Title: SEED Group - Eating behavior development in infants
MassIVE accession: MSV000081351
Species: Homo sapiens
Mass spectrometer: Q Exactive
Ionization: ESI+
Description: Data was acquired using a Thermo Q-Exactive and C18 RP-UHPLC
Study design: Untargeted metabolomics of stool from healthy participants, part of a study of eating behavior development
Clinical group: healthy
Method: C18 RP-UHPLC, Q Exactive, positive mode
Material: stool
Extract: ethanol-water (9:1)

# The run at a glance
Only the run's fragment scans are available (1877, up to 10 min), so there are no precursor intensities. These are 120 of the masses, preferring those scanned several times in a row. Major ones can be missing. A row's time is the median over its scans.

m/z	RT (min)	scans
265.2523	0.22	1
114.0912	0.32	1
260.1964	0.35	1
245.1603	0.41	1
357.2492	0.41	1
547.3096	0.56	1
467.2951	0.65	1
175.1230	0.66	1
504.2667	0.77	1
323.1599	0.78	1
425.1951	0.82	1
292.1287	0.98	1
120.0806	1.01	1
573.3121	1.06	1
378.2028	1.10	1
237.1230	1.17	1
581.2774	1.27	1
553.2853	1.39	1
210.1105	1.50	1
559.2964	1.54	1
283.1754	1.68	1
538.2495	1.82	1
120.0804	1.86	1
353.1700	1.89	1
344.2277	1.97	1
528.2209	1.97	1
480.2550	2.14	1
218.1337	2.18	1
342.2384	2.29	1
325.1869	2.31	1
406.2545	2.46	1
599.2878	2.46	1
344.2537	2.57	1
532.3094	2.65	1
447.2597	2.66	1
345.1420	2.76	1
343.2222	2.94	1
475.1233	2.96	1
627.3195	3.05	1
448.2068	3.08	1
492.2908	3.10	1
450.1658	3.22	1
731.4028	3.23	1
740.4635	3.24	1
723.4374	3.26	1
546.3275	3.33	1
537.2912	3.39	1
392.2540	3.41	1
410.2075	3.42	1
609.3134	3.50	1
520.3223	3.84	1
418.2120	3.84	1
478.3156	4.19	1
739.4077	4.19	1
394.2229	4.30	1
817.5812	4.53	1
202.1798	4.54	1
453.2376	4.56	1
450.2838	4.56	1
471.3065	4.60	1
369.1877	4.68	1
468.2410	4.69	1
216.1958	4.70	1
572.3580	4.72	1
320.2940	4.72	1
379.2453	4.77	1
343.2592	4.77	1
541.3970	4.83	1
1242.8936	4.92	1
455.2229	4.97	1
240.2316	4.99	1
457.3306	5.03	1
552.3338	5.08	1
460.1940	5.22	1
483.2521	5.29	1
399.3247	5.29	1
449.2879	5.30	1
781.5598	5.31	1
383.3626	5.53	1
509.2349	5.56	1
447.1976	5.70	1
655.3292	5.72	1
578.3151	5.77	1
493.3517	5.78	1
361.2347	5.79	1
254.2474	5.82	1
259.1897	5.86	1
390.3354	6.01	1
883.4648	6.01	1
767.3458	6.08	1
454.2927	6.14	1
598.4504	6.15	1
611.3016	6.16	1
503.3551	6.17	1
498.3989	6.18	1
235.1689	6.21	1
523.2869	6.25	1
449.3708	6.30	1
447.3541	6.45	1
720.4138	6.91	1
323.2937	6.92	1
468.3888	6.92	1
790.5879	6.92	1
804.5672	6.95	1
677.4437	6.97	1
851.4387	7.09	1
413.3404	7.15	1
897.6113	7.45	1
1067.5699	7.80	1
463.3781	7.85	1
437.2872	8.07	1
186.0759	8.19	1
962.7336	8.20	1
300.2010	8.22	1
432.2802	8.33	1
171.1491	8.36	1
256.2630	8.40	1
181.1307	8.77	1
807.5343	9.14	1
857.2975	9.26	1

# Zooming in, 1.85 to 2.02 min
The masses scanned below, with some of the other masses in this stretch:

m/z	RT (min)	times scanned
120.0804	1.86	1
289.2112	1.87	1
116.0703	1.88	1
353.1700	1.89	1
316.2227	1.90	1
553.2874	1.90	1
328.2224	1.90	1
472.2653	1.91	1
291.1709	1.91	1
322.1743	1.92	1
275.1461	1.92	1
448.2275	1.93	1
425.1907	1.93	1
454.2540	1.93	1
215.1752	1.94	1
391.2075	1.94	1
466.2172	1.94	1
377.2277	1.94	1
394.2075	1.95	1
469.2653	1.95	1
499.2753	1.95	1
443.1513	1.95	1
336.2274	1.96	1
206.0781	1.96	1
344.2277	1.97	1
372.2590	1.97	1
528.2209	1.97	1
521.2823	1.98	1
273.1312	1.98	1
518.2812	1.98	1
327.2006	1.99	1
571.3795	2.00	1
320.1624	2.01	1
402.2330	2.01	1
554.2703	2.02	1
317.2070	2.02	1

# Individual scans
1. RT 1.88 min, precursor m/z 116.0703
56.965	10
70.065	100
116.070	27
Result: The ion is C5H10NO2+. (p = 1.00). Likely class: Carboxylic acids and derivatives. Possibly formed in the source.
Annotated peaks: 70.065: C4H8N+ (CH2O2 lost) | 116.070: precursor

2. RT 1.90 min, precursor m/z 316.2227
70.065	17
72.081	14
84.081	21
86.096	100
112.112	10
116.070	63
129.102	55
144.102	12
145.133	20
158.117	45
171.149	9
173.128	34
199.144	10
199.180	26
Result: Likely formula C15H29N3O4 ([M+H]+, ion C15H30N3O4+). (p = 0.93).
Chance of each structure for C15H29N3O4 [M+H]+: Leu-Leu-Ala, CC(C)CC(N)C(=O)NC(CC(C)C)C(=O)NC(C)C(=O)O: 13% | Leu-Ile-Ala, CCC(C)C(NC(=O)C(N)CC(C)C)C(=O)NC(C)C(=O)O: 6% | Ile-Leu-Ala, CCC(C)C(N)C(=O)NC(CC(C)C)C(=O)NC(C)C(=O)O: 5% | Ile-Ile-Ala, CCC(C)C(N)C(=O)NC(C(=O)NC(C)C(=O)O)C(C)CC: 4% | none of these: 72%
Annotated peaks: 70.065: C4H8N+ | 72.081: C4H10N+ | 84.081: C5H10N+ | 86.096: C5H12N+ | 112.112: C7H14N+ | 116.070: C5H10NO2+ | 129.102: C6H13N2O+ | 144.102: C7H14NO2+ | 145.133: C7H17N2O+ | 158.117: C8H16NO2+ | 171.149: C9H19N2O+ | 173.128: C8H17N2O2+ | 199.144: C10H19N2O2+ | 199.180: C11H23N2O+

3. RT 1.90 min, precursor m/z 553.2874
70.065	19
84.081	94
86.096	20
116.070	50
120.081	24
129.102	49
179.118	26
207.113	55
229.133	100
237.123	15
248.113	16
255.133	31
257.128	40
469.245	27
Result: Likely formula C26H40N4O9 ([M+H]+, ion C26H41N4O9+). (p = 0.97). Likely class: Carboxylic acids and derivatives.
Chance of each structure for C26H40N4O9 [M+H]+: NCCCCC(NCC(=O)C(O)C(O)C(O)CO)C(=O)NC(Cc1ccccc1)C(=O)N1CCCC1C(=O)O (in silico): 13% | NC(CCCCNCC(=O)C(O)C(O)C(O)CO)C(=O)NC(Cc1ccccc1)C(=O)N1CCCC1C(=O)O (in silico): 3% | none of these: 84%
Annotated peaks: 70.065: C4H8N+ | 84.081: C5H10N+ | 86.096: C5H12N+ | 116.070: C5H10NO2+ | 120.081: C8H10N+ | 129.102: C6H13N2O+ | 179.118: C10H15N2O+ | 207.113: C11H15N2O2+ | 229.133: C14H17N2O+ | 237.123: C12H17N2O3+ | 248.113: C10H18NO6+ | 255.133: C12H19N2O4+ | 257.128: C15H17N2O2+ | 469.245: C25H33N4O5+

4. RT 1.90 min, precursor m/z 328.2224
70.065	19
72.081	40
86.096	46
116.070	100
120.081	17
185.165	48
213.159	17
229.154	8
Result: Likely formula C16H29N3O4 ([M+H]+, ion C16H30N3O4+). (p = 0.99). Likely class: Carboxylic acids and derivatives.
Chance of each structure for C16H29N3O4 [M+H]+: Ile-Val-Pro, CCC(C)C(N)C(=O)NC(C(=O)N1CCCC1C(=O)O)C(C)C: 10% | Val-Ile-Pro, CCC(C)C(NC(=O)C(N)C(C)C)C(=O)N1CCCC1C(=O)O: 8% | Leu-Val-Pro, CC(C)CC(N)C(=O)NC(C(=O)N1CCCC1C(=O)O)C(C)C: 6% | Val-Leu-Pro, CC(C)CC(NC(=O)C(N)C(C)C)C(=O)N1CCCC1C(=O)O: 4% | none of these: 72%
Annotated peaks: 70.065: C4H8N+ | 72.081: C4H10N+ | 86.096: C5H12N+ | 116.070: C5H10NO2+ | 120.081: C8H10N+ | 185.165: C10H21N2O+ | 213.159: C11H21N2O2+ | 229.154: C11H21N2O3+ (C5H9NO lost)

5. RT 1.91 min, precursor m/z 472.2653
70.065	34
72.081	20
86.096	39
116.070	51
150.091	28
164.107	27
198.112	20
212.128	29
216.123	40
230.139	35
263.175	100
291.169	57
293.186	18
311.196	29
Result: Best ion formula, uncertain: C22H38N3O8+. This ion alone may not settle the call. (p = 0.58).
Annotated peaks: 70.065: C4H8N+ | 72.081: C4H10N+ | 86.096: C5H12N+ | 116.070: C5H10NO2+ | 150.091: C9H12NO+ | 164.107: C10H14NO+ | 198.112: C10H16NO3+ | 212.128: C11H18NO3+ | 216.123: C10H18NO4+ | 230.139: C11H20NO4+ | 263.175: C15H23N2O2+ | 291.169: C16H23N2O3+ | 293.186: C16H25N2O3+ | 311.196: C16H27N2O4+

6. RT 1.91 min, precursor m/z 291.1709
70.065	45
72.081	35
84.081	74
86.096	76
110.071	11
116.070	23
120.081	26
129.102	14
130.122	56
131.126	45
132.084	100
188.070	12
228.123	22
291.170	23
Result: Fragments with one fitting formula: 130.122 C7H16NO+, 120.081 C8H10N+, 116.070 C5H10NO2+, 110.071 C5H8N3+, 86.096 C5H12N+, 84.081 C5H10N+, 72.081 C4H10N+, 70.065 C4H8N+.

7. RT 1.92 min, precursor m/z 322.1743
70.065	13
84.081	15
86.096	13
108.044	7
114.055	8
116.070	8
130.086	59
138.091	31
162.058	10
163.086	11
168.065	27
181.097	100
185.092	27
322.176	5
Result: Best ion formula, uncertain: C14H25N3NaO4+. This ion alone may not settle the call. (p = 0.74).
Annotated peaks: 70.065: C4H8N+ | 84.081: C5H10N+ | 86.096: C5H12N+ | 108.044: C6H6NO+ | 114.055: C5H8NO2+ | 116.070: C5H10NO2+ | 130.086: C6H12NO2+ | 138.091: C8H12NO+ | 163.086: C9H11N2O+ | 168.065: C8H10NO3+ | 181.097: C9H13N2O2+ | 185.092: C8H13N2O3+ | 322.176: precursor

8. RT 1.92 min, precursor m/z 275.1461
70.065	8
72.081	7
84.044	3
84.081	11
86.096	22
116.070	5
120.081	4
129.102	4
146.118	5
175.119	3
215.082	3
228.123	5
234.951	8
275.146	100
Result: Fragments with one fitting formula: 146.118 C7H16NO2+, 120.081 C8H10N+, 116.070 C5H10NO2+, 86.096 C5H12N+, 84.081 C5H10N+, 84.044 C4H6NO+, 72.081 C4H10N+, 70.065 C4H8N+.

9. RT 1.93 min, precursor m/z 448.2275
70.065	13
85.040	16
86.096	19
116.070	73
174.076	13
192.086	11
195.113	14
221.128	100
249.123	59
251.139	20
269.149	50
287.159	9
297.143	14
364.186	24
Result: Likely formula C19H33N3O9 ([M+H]+, ion C19H34N3O9+). (p = 0.79).
Chance of each structure for C19H33N3O9 [M+H]+: CC(C)CC(NC(=O)CNCC(=O)C(O)C(O)C(O)CO)C(=O)N1CCCC1C(=O)O (in silico): 12% | CCC(C)C(NC(=O)CNCC(=O)C(O)C(O)C(O)CO)C(=O)N1CCCC1C(=O)O (in silico): 5% | none of these: 83%
Annotated peaks: 70.065: C4H8N+ | 85.040: C3H5N2O+ | 86.096: C5H12N+ | 116.070: C5H10NO2+ | 174.076: C7H12NO4+ | 192.086: C7H14NO5+ | 195.113: C10H15N2O2+ | 221.128: C12H17N2O2+ | 251.139: C13H19N2O3+ | 269.149: C13H21N2O4+ | 287.159: C13H23N2O5+ | 297.143: C14H21N2O5+ | 364.186: C18H26N3O5+

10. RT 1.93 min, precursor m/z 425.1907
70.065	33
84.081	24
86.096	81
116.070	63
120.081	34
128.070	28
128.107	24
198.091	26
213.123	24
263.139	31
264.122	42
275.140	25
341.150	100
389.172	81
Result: Likely formula C20H28N2O8 ([M+H]+, ion C20H29N2O8+). (p = 0.87). Likely class: Carboxylic acids and derivatives.
Chance of each structure for C20H28N2O8 [M+H]+: O=C(CNC(Cc1ccccc1)C(=O)N1CCCC1C(=O)O)C(O)C(O)C(O)CO (in silico): 12% | O=C(O)C1CCCN1C(=O)C(Cc1ccccc1)NCC1(O)OC(CO)C(O)C1O (in silico): 4% | none of these: 84%
Annotated peaks: 70.065: C4H8N+ | 84.081: C5H10N+ | 86.096: C5H12N+ | 116.070: C5H10NO2+ | 120.081: C8H10N+ | 128.070: C6H10NO2+ | 128.107: C7H14NO+ | 198.091: C13H12NO+ | 213.123: C10H17N2O3+ | 263.139: C14H19N2O3+ | 264.122: C14H18NO4+ | 275.140: C15H19N2O3+ | 341.150: C19H21N2O4+

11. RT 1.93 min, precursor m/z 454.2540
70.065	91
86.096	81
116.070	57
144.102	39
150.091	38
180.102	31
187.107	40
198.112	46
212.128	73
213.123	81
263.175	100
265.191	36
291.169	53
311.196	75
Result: Tentative formulas, best first: C22H36N3O7+, score 0.37. Fragments with one fitting formula: 150.091 C9H12NO+, 144.102 C7H14NO2+, 116.070 C5H10NO2+, 86.096 C5H12N+, 70.065 C4H8N+.

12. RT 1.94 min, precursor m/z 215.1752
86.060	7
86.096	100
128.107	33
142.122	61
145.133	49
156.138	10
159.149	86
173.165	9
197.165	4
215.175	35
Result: [M+H]+ of C11H22N2O2, probably N-[5-(propanoylamino)pentyl]propanamide, CCC(=O)NCCCCCNC(=O)CC. (p = 0.73). Likely class: Carboxylic acids and derivatives.
Chance of each structure for C11H22N2O2 [M+H]+: N-[5-(propanoylamino)pentyl]propanamide, CCC(=O)NCCCCCNC(=O)CC: 73% | none of these: 27%
Annotated peaks: 86.060: C4H8NO+ | 86.096: C5H12N+ | 128.107: C7H14NO+ (C4H9NO lost) | 142.122: C8H16NO+ (C3H7NO lost) | 145.133: C7H17N2O+ (C4H6O lost) | 156.138: C9H18NO+ (C2H5NO lost) | 159.149: C8H19N2O+ (C3H4O lost) | 173.165: C9H21N2O+ (C2H2O lost) | 197.165: C11H21N2O+ (H2O lost) | 215.175: precursor

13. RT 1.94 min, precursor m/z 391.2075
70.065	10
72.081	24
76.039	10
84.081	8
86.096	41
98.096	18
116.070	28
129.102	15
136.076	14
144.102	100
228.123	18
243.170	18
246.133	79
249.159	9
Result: Tentative formulas, best first: C17H31N2O8+, score 0.62. Top candidate: [M+H]+ of C17H30N2O8. Assuming C17H31N2O8+: fragments: 249.159 C14H21N2O2+, 246.133 C11H20NO5+, 243.170 C12H23N2O3+, 228.123 C11H18NO4+, 144.102 C7H14NO2+, 136.076 C8H10NO+, 129.102 C6H13N2O+, 116.070 C5H10NO2+, 98.096 C6H12N+, 86.096 C5H12N+, 84.081 C5H10N+, 76.039 C2H6NO2+, 72.081 C4H10N+, 70.065 C4H8N+.

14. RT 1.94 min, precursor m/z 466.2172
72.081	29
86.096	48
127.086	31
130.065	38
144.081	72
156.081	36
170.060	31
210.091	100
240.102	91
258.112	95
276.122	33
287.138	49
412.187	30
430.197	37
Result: Likely formula C22H31N3O8 ([M+H]+, ion C22H32N3O8+). (p = 0.96). Likely class: Carboxylic acids and derivatives.
Annotated peaks: 72.081: C4H10N+ | 86.096: C5H12N+ | 127.086: C6H11N2O+ | 130.065: C9H8N+ | 144.081: C10H10N+ | 156.081: C11H10N+ | 170.060: C11H8NO+ | 210.091: C14H12NO+ | 240.102: C15H14NO2+ | 258.112: C15H16NO3+ | 276.122: C15H18NO4+ | 287.138: C16H19N2O3+ | 412.187: C22H26N3O5+ (3 H2O lost) | 430.197: C22H28N3O6+ (2 H2O lost)

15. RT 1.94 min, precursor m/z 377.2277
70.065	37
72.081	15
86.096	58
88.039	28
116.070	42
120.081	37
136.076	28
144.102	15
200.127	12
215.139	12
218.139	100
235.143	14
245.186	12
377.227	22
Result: Likely formula C17H32N2O7 ([M+H]+, ion C17H33N2O7+). (p = 0.91). Likely class: Carboxylic acids and derivatives. This scan alone may not settle the call.
Annotated peaks: 70.065: C4H8N+ | 72.081: C4H10N+ | 86.096: C5H12N+ | 88.039: C3H6NO2+ | 116.070: C5H10NO2+ | 120.081: C8H10N+ | 136.076: C8H10NO+ | 144.102: C7H14NO2+ | 215.139: C10H19N2O3+ | 218.139: C10H20NO4+ | 245.186: C12H25N2O3+ | 377.227: precursor

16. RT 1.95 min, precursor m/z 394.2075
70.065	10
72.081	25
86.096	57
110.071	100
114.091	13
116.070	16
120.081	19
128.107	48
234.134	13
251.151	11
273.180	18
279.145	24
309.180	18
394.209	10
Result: Best ion formula, uncertain: C18H28N5O5+. (p = 0.63).
Annotated peaks: 70.065: C4H8N+ | 72.081: C4H10N+ | 86.096: C5H12N+ | 110.071: C5H8N3+ | 114.091: C6H12NO+ | 116.070: C5H10NO2+ | 120.081: C8H10N+ | 128.107: C7H14NO+ | 251.151: C12H19N4O2+ | 273.180: C13H25N2O4+ | 279.145: C13H19N4O3+ | 309.180: C16H25N2O4+ (C2H3N3O lost) | 394.209: precursor

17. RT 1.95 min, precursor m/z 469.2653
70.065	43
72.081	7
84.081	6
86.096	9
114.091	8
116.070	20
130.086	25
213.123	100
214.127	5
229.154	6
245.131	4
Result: The ion is C22H37N4O7+. (p = 0.95).
Annotated peaks: 70.065: C4H8N+ | 72.081: C4H10N+ | 84.081: C5H10N+ | 86.096: C5H12N+ | 114.091: C6H12NO+ | 116.070: C5H10NO2+ | 130.086: C6H12NO2+ | 213.123: C10H17N2O3+ | 229.154: C11H21N2O3+ | 245.131: C19H17+

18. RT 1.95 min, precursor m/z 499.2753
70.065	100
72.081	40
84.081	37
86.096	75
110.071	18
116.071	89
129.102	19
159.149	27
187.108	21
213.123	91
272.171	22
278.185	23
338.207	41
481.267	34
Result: Tentative formulas, best first: C23H39N4O8+, score 0.38. Neutral losses: H2O to 481.267. Fragments with one fitting formula: 159.149 C8H19N2O+, 116.071 C5H10NO2+, 110.071 C5H8N3+, 86.096 C5H12N+, 84.081 C5H10N+, 72.081 C4H10N+, 70.065 C4H8N+.

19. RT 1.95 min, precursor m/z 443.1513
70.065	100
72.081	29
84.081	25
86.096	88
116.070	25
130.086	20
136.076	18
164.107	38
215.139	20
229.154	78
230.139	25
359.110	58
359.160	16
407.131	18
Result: Tentative formulas, best first: C15H27N2O13+, score 0.43; C22H21F2N4O4+, score 0.19. Neutral losses: 2 H2O to 407.131. Fragments with one fitting formula: 164.107 C10H14NO+, 136.076 C8H10NO+, 130.086 C6H12NO2+, 116.070 C5H10NO2+, 86.096 C5H12N+, 84.081 C5H10N+, 72.081 C4H10N+, 70.065 C4H8N+.

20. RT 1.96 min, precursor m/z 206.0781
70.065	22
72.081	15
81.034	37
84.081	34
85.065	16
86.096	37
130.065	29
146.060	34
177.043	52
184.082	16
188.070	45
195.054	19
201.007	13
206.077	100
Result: Fragments with one fitting formula: 86.096 C5H12N+, 85.065 C5H9O+, 84.081 C5H10N+, 81.034 C5H5O+, 72.081 C4H10N+, 70.065 C4H8N+.

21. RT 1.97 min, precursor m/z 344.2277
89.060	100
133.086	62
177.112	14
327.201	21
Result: [M+NH4]+ of C14H30O8: heptaethylene glycol, OCCOCCOCCOCCOCCOCCOCCO. (p = 0.96). Likely class: Organooxygen compounds.
Chance of each structure for C14H30O8 [M+NH4]+: heptaethylene glycol, OCCOCCOCCOCCOCCOCCOCCO: 96% | none of these: 4%
Annotated peaks: 89.060: C4H9O2+ | 133.086: C6H13O3+ | 177.112: C8H17O4+ | 327.201: C14H31O8+ (NH3 lost)

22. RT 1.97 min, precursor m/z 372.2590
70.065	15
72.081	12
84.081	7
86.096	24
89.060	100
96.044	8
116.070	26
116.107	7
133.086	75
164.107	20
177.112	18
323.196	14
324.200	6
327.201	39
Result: Best ion formula, uncertain: C16H38NO8+. (p = 0.87). Likely class: Organooxygen compounds.
Annotated peaks: 89.060: C4H9O2+ | 133.086: C6H13O3+ | 164.107: C10H14NO+ | 177.112: C8H17O4+ | 327.201: C14H31O8+ (C2H7N lost)

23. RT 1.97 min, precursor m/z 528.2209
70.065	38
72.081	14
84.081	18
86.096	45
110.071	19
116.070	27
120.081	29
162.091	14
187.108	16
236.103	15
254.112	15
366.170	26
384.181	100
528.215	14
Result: Neutral losses: C6H10O5 to 366.170. Fragments with one fitting formula: 120.081 C8H10N+, 116.070 C5H10NO2+, 110.071 C5H8N3+, 86.096 C5H12N+, 84.081 C5H10N+, 72.081 C4H10N+, 70.065 C4H8N+.

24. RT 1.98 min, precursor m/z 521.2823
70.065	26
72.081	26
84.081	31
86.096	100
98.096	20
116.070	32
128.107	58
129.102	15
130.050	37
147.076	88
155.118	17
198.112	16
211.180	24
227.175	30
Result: Best ion formula, uncertain: C22H41N4O10+. The call may need more than this one scan. (p = 0.55).
Annotated peaks: 70.065: C4H8N+ | 72.081: C4H10N+ | 84.081: C5H10N+ | 86.096: C5H12N+ | 98.096: C6H12N+ | 116.070: C5H10NO2+ | 128.107: C7H14NO+ | 129.102: C6H13N2O+ | 130.050: C5H8NO3+ | 147.076: C5H11N2O3+ | 155.118: C8H15N2O+ | 198.112: C10H16NO3+ | 211.180: C12H23N2O+ | 227.175: C12H23N2O2+

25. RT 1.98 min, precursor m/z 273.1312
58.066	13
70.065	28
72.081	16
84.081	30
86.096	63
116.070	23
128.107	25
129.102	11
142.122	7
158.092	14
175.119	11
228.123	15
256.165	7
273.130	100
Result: Reads as inorganic or metal-containing ion. This scan alone may not settle the call. (p = 0.74)

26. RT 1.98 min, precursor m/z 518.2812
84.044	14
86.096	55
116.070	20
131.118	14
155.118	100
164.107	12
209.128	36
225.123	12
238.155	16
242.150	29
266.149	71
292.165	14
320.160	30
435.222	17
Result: Best ion formula, uncertain: C22H40N5O9+. The call may need more than this one scan. (p = 0.71).
Annotated peaks: 84.044: C4H6NO+ | 86.096: C5H12N+ | 116.070: C5H10NO2+ | 131.118: C6H15N2O+ | 155.118: C8H15N2O+ | 164.107: C10H14NO+ | 209.128: C11H17N2O2+ | 225.123: C11H17N2O3+ | 238.155: C12H20N3O2+ | 242.150: C11H20N3O3+ | 266.149: C13H20N3O3+ | 292.165: C15H22N3O3+ | 320.160: C18H24O5+• | 435.222: C21H31N4O6+

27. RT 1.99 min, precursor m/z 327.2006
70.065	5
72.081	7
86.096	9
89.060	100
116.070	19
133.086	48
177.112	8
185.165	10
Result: Appears at about the same time as scan 21, and together they fit one molecule, C14H30O8, as [M+NH4]+ there and [M+H]+ here. [M+H]+ of C14H30O8: heptaethylene glycol, OCCOCCOCCOCCOCCOCCOCCO. (p = 0.91). Likely class: Organooxygen compounds.
Chance of each structure for C14H30O8 [M+H]+: heptaethylene glycol, OCCOCCOCCOCCOCCOCCOCCO: 91% | none of these: 9%
Annotated peaks: 89.060: C4H9O2+ | 133.086: C6H13O3+ | 177.112: C8H17O4+

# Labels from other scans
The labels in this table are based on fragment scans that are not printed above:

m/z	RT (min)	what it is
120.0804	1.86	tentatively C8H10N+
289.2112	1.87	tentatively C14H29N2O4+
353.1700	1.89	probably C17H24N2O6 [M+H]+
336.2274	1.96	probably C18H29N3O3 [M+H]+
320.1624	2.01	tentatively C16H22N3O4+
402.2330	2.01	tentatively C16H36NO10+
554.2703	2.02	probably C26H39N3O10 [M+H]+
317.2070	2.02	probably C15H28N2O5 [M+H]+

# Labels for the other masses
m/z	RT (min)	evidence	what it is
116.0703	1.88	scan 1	C5H10NO2+
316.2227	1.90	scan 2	probably C15H29N3O4 [M+H]+
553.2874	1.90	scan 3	probably C26H40N4O9 [M+H]+
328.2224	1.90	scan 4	probably C16H29N3O4 [M+H]+
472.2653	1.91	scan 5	tentatively C22H38N3O8+
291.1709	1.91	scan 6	no label
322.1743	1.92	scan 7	tentatively C14H25N3NaO4+
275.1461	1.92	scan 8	no label
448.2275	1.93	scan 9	probably C19H33N3O9 [M+H]+
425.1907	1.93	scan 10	probably C20H28N2O8 [M+H]+
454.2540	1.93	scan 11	no label
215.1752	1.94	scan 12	likely N-[5-(propanoylamino)pentyl]propanamide, C11H22N2O2 [M+H]+, usually a lab contaminant
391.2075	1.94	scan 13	no label
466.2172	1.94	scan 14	probably C22H31N3O8 [M+H]+
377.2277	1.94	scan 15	probably C17H32N2O7 [M+H]+
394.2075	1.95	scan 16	tentatively C18H28N5O5+
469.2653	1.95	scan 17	C22H37N4O7+
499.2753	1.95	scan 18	no label
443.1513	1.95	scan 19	no label
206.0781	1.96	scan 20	no label
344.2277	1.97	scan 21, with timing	probably [M+NH4]+ of the molecule that gives 327.2006 (heptaethylene glycol), usually a lab contaminant
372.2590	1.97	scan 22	tentatively C16H38NO8+
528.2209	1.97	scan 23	no label
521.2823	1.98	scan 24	tentatively C22H41N4O10+
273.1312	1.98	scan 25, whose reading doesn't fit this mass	no label
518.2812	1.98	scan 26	tentatively C22H40N5O9+
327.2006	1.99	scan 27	heptaethylene glycol, C14H30O8 [M+H]+, usually a lab contaminant
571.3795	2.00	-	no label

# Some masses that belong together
- At 1.99 min, 2 masses probably come from one molecule, heptaethylene glycol (C14H30O8), usually a lab contaminant: 327.2006 [M+H]+ and 344.2277 [M+NH4]+.